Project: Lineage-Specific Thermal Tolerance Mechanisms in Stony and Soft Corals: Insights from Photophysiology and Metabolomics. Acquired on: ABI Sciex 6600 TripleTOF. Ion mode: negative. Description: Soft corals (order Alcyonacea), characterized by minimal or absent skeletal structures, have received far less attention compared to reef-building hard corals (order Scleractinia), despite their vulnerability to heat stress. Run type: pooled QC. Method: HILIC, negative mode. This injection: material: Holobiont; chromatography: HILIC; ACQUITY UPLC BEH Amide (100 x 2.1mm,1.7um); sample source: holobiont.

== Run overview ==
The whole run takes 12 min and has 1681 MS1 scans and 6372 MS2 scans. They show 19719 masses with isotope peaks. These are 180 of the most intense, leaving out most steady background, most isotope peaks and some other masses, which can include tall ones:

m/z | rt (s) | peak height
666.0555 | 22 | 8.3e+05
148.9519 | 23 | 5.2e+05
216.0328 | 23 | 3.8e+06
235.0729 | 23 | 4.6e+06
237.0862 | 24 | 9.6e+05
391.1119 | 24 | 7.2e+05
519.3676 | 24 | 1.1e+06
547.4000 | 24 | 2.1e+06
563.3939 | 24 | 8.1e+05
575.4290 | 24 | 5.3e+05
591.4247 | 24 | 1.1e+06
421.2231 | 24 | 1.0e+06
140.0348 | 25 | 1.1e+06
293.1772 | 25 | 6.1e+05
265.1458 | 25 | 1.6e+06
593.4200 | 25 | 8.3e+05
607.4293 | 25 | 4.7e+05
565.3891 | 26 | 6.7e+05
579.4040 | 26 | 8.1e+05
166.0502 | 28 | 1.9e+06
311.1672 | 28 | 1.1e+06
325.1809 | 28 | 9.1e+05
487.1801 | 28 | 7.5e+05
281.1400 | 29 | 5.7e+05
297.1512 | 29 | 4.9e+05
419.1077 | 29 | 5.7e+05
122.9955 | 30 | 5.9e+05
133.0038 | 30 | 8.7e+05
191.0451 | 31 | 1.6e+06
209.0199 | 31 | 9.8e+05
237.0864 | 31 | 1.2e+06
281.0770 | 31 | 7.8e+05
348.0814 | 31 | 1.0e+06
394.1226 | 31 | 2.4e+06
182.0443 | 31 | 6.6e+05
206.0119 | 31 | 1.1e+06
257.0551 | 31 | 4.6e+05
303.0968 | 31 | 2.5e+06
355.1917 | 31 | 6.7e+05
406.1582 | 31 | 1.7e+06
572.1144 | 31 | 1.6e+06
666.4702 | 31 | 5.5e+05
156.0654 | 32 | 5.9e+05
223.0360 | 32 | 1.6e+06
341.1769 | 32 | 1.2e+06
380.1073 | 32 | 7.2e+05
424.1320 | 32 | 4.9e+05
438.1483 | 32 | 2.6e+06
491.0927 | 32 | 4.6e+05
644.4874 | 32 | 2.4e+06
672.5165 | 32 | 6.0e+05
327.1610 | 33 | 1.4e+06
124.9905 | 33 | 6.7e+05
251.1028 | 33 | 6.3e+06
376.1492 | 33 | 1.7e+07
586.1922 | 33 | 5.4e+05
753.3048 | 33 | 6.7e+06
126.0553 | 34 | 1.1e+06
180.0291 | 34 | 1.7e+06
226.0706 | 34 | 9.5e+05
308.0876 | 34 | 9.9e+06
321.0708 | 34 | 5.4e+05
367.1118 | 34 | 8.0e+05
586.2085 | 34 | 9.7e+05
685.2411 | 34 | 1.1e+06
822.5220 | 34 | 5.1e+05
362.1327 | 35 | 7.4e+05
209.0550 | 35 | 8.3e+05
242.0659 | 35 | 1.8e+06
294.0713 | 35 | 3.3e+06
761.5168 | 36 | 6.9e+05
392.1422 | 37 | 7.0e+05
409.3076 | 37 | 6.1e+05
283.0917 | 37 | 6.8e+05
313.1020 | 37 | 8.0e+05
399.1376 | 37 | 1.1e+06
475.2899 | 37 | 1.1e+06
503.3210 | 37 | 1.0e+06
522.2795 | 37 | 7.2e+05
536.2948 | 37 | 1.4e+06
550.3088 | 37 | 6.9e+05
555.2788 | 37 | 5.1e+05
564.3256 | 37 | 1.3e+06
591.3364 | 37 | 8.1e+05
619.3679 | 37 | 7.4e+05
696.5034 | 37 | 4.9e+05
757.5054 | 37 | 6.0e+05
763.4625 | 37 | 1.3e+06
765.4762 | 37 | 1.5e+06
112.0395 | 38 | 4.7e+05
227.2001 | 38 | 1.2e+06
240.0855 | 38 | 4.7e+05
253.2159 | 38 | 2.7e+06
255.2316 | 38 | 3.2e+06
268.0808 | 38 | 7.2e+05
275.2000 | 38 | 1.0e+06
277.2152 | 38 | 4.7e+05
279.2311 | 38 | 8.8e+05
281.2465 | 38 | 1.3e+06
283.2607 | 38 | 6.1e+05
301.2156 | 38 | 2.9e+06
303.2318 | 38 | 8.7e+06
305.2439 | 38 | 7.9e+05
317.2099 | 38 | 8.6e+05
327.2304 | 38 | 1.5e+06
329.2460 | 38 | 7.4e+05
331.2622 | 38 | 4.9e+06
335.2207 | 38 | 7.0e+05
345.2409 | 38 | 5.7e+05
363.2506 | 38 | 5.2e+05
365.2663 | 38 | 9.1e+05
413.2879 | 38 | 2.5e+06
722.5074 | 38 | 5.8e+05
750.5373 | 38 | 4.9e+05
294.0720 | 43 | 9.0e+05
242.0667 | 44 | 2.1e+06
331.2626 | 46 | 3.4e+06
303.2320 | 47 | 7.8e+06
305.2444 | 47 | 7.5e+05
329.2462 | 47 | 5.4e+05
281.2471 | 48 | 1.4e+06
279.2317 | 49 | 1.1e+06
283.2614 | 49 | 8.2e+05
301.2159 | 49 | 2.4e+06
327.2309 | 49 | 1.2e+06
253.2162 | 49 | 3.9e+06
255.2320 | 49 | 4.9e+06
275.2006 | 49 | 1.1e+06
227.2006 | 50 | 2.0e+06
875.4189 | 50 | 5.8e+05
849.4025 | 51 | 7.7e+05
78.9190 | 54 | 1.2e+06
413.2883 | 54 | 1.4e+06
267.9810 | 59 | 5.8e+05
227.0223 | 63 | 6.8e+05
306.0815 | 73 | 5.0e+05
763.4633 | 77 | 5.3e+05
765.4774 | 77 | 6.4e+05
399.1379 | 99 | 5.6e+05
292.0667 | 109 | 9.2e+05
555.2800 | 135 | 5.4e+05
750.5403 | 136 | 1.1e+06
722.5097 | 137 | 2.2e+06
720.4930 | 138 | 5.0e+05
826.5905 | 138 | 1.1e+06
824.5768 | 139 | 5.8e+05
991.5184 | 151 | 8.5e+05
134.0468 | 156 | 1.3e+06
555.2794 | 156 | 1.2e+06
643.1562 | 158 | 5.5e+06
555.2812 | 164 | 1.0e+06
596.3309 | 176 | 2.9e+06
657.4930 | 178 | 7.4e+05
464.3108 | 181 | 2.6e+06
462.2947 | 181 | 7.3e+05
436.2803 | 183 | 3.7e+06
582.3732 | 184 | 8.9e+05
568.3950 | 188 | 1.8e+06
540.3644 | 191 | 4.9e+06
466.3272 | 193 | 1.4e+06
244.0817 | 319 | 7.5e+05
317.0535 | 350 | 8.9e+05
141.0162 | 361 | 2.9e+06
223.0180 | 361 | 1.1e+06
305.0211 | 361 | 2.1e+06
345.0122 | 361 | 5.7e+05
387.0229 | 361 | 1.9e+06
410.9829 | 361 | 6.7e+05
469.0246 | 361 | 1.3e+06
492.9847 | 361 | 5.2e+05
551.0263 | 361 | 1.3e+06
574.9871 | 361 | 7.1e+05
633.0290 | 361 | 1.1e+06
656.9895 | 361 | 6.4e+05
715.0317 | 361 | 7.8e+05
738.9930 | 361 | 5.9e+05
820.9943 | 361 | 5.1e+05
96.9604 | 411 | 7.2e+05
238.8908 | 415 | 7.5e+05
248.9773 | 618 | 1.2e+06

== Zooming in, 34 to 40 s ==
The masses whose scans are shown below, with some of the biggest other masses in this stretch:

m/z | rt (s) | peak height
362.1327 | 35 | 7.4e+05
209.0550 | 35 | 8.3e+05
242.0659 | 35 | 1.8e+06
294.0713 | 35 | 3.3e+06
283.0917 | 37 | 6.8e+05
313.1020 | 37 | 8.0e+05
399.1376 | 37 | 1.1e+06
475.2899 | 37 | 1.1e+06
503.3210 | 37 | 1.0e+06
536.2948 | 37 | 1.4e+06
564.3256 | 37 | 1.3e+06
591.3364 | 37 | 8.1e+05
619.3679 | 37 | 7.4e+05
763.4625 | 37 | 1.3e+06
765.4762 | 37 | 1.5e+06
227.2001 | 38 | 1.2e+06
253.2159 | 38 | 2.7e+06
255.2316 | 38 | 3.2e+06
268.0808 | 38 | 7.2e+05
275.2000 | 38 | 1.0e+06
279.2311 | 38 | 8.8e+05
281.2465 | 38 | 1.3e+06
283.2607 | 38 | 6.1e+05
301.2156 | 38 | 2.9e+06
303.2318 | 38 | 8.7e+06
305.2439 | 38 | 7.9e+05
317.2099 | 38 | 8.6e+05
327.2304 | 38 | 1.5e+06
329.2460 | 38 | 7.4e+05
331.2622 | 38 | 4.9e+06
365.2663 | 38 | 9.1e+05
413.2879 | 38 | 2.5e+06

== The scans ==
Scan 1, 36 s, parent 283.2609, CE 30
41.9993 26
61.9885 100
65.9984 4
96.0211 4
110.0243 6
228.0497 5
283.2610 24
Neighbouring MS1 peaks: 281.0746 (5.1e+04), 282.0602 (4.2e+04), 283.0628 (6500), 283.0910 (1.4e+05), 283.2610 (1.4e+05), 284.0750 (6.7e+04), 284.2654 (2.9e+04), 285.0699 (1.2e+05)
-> The ion is C18H35O2-. A better scan would help confirm this. Some main peaks are unassigned, so the spectrum may be mixed. The spectrum may be mixed.

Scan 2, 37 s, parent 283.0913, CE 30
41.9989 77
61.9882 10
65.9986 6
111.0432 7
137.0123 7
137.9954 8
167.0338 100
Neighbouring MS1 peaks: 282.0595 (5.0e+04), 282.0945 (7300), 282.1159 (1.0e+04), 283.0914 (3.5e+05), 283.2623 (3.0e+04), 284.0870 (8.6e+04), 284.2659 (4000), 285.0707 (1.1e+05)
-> Tentative composition C12H15N2O6-. This ion alone may not settle the call.
Peak assignments:
- 41.9989 CNO-
- 65.9986 C3NO-
- 111.0432 C6H7O2-
- 167.0338 C8H7O4-

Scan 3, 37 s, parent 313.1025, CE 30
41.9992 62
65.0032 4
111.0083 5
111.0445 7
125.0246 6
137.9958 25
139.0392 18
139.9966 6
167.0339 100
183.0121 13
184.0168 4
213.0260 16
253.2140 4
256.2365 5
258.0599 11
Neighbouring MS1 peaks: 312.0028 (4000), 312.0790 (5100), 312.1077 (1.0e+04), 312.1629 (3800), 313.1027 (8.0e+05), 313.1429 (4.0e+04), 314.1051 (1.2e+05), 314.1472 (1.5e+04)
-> Tentative composition C13H17N2O7-.
Peak assignments:
- 41.9992 CNO-
- 65.0032 C4HO-
- 111.0083 C5H3O3-
- 111.0445 C6H7O2-
- 125.0246 C6H5O3-
- 139.0392 C7H7O3-
- 167.0339 C8H7O4-
- 258.0599 C10H12NO7-

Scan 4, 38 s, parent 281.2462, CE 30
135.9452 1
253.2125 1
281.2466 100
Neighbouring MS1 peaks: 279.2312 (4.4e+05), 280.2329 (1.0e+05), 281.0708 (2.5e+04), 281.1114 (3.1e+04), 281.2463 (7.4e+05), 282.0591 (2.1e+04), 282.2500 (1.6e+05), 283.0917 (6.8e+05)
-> Tentative composition C18H33O2-. A better scan would help confirm this.

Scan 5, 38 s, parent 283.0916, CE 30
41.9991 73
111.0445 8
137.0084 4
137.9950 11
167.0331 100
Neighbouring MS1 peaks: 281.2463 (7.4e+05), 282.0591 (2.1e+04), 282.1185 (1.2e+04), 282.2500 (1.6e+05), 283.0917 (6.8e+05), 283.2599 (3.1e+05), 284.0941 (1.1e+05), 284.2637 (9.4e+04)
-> Tentative composition C12H15N2O6-. This ion alone may not settle the call.
Peak assignments:
- 41.9991 CNO-
- 111.0445 C6H7O2-
- 137.0084 C3H5O6-
- 167.0331 C8H7O4-

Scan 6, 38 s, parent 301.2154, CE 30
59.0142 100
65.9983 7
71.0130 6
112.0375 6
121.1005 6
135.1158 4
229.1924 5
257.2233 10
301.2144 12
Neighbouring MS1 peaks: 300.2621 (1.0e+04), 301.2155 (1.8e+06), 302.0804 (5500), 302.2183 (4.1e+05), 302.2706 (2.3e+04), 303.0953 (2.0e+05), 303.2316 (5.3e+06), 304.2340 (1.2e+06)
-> Tentatively the lipid FA 20:5 (C20H30O2, [M-H]-).
Peak assignments:
- 59.0142 C2H3O2-
- 71.0130 C3H3O2-
- 121.1005 C9H13-
- 301.2144 precursor

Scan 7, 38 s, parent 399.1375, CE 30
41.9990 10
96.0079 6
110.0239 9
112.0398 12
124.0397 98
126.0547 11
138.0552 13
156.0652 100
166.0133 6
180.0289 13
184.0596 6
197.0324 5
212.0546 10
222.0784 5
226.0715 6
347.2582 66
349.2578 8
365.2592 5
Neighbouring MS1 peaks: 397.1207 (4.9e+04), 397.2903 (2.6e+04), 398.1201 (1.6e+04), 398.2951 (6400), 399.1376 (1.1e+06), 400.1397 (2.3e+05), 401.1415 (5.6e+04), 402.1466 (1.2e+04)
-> Reads as magnesium adduct ion (MgC16H25NO9-).

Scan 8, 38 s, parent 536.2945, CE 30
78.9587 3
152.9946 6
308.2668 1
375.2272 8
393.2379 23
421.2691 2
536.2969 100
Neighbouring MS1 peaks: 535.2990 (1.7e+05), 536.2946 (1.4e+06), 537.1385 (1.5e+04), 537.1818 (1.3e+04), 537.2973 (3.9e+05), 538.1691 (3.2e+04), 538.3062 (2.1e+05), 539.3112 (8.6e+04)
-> C25H47NO9P-; most likely C25H48NO9P as [M-H]-. No structure assigned.
Peak assignments:
- 78.9587 O3P-
- 152.9946 C3H6O5P-
- 375.2272 C19H36O5P-
- 393.2379 C19H38O6P-
- 421.2691 C21H42O6P-
- 536.2969 precursor

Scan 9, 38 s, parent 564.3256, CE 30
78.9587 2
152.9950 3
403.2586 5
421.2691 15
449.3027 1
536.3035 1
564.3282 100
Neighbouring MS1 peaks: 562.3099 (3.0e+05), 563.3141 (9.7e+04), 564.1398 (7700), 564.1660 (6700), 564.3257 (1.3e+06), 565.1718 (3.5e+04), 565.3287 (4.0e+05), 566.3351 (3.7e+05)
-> C27H51NO9P-; most likely C27H52NO9P as [M-H]-. No structure assigned.
Peak assignments:
- 78.9587 O3P-
- 152.9950 C3H6O5P-
- 403.2586 C21H40O5P-
- 421.2691 C21H42O6P-
- 449.3027 C23H46O6P-
- 536.3035 C25H47NO9P-
- 564.3282 precursor

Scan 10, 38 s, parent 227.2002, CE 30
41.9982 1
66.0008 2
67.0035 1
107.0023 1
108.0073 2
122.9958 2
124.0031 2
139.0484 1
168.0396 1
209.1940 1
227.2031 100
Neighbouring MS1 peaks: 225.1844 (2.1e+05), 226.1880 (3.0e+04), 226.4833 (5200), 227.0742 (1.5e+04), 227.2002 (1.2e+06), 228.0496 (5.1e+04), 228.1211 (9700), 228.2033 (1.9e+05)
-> Tentative composition C14H27O2-. A better scan would help confirm this.

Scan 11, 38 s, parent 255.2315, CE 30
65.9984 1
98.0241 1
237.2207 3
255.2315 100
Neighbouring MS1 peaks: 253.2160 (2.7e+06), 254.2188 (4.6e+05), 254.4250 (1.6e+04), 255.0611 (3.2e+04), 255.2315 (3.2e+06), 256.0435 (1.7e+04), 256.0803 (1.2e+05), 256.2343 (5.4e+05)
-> The ion is C16H31O2-. Class: Fatty Acyls.
Peak assignments:
- 237.2207 C16H29O-
- 255.2315 precursor

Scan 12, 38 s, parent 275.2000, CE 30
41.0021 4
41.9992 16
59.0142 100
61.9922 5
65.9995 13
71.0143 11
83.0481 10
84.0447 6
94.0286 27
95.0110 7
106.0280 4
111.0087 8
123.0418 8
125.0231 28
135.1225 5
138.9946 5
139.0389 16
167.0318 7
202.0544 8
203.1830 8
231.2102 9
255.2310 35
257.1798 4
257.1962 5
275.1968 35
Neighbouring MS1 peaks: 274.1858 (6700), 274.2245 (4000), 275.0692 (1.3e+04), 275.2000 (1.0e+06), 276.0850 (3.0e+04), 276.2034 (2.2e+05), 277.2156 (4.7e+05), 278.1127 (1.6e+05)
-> Tentative composition C18H27O2-. A better scan would help confirm this.

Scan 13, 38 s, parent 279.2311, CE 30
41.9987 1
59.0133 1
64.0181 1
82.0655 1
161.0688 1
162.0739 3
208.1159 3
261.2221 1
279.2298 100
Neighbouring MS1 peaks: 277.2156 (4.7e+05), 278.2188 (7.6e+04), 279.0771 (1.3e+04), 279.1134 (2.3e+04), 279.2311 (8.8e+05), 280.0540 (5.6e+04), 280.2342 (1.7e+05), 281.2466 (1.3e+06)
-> The ion is C18H31O2-. May be an in-source fragment.

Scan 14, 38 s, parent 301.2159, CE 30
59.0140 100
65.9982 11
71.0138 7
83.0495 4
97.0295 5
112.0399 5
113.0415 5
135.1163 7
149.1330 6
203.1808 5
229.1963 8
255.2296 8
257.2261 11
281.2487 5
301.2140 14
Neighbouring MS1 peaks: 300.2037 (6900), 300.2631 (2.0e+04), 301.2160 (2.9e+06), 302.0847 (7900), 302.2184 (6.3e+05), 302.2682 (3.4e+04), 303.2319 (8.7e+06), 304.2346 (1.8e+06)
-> Tentatively the lipid FA 20:5 (C20H30O2, [M-H]-).
Peak assignments:
- 59.0140 C2H3O2-
- 71.0138 C3H3O2-
- 83.0495 C5H7O-
- 97.0295 C5H5O2-
- 135.1163 C10H15-
- 149.1330 C11H17-
- 203.1808 C15H23-
- 229.1963 C17H25-
- 257.2261 C19H29-
- 301.2140 precursor

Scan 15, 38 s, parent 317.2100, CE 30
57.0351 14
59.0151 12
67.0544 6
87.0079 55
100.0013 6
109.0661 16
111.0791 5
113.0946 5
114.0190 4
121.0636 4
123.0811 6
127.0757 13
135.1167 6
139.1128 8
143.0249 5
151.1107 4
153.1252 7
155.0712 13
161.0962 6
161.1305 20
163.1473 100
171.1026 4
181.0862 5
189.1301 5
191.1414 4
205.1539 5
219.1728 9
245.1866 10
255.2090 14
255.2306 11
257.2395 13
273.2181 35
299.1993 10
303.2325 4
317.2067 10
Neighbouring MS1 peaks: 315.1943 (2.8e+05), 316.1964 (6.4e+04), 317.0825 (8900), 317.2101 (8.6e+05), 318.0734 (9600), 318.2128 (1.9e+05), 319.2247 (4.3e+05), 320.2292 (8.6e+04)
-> Tentatively the lipid FA 20:5;O (C20H30O3, [M-H]-).
Peak assignments:
- 57.0351 C3H5O-
- 59.0151 C2H3O2-
- 67.0544 C5H7-
- 87.0079 C3H3O3-
- 109.0661 C7H9O-
- 123.0811 C8H11O-
- 127.0757 C7H11O2-
- 135.1167 C10H15-
- 139.1128 C9H15O-
- 155.0712 C8H11O3-
- 161.0962 C11H13O-
- 163.1473 C12H19-
- 171.1026 C9H15O3-
- 181.0862 C10H13O3-
- 189.1301 C13H17O-
- 219.1728 C15H23O-
- 255.2090 C19H27-
- 299.1993 C20H27O2-

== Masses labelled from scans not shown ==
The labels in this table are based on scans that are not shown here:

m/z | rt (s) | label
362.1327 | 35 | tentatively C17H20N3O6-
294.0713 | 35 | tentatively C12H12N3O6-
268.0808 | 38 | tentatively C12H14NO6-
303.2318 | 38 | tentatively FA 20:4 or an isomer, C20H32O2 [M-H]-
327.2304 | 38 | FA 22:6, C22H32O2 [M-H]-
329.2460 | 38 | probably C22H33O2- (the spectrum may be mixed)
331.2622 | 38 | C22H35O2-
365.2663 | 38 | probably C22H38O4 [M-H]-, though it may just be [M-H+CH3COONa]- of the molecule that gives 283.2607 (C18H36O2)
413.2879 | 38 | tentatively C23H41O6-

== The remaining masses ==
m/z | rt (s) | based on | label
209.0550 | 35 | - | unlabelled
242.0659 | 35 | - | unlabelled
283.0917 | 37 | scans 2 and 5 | tentatively C12H15N2O6-
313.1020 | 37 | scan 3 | tentatively C13H17N2O7-
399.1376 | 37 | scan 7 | probably a magnesium adduct ion
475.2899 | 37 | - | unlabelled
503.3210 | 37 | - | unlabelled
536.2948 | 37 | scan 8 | probably C25H48NO9P [M-H]-
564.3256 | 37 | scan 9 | probably C27H52NO9P [M-H]-
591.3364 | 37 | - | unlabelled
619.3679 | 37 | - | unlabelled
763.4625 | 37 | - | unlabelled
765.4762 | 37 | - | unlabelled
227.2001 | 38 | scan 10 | tentatively C14H27O2-
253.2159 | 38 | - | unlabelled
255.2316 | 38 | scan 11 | C16H31O2-
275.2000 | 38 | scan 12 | tentatively C18H27O2-
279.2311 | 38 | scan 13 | probably C18H31O2-
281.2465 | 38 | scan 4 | tentatively C18H33O2-
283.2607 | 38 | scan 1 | probably C18H35O2- (the spectrum may be mixed), which with 305.2439 fits [M-H]- of C18H36O2
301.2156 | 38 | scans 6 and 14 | tentatively FA 20:5, C20H30O2 [M-H]-
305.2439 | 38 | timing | probably [M+Na-2H]- of the molecule that gives 283.2607 (C18H36O2)
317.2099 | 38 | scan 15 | tentatively FA 20:5;O, C20H30O3 [M-H]-

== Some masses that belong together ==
- At 38 s, 2 masses probably come from one molecule, C18H36O2: 283.2607 [M-H]- and 305.2439 [M+Na-2H]-.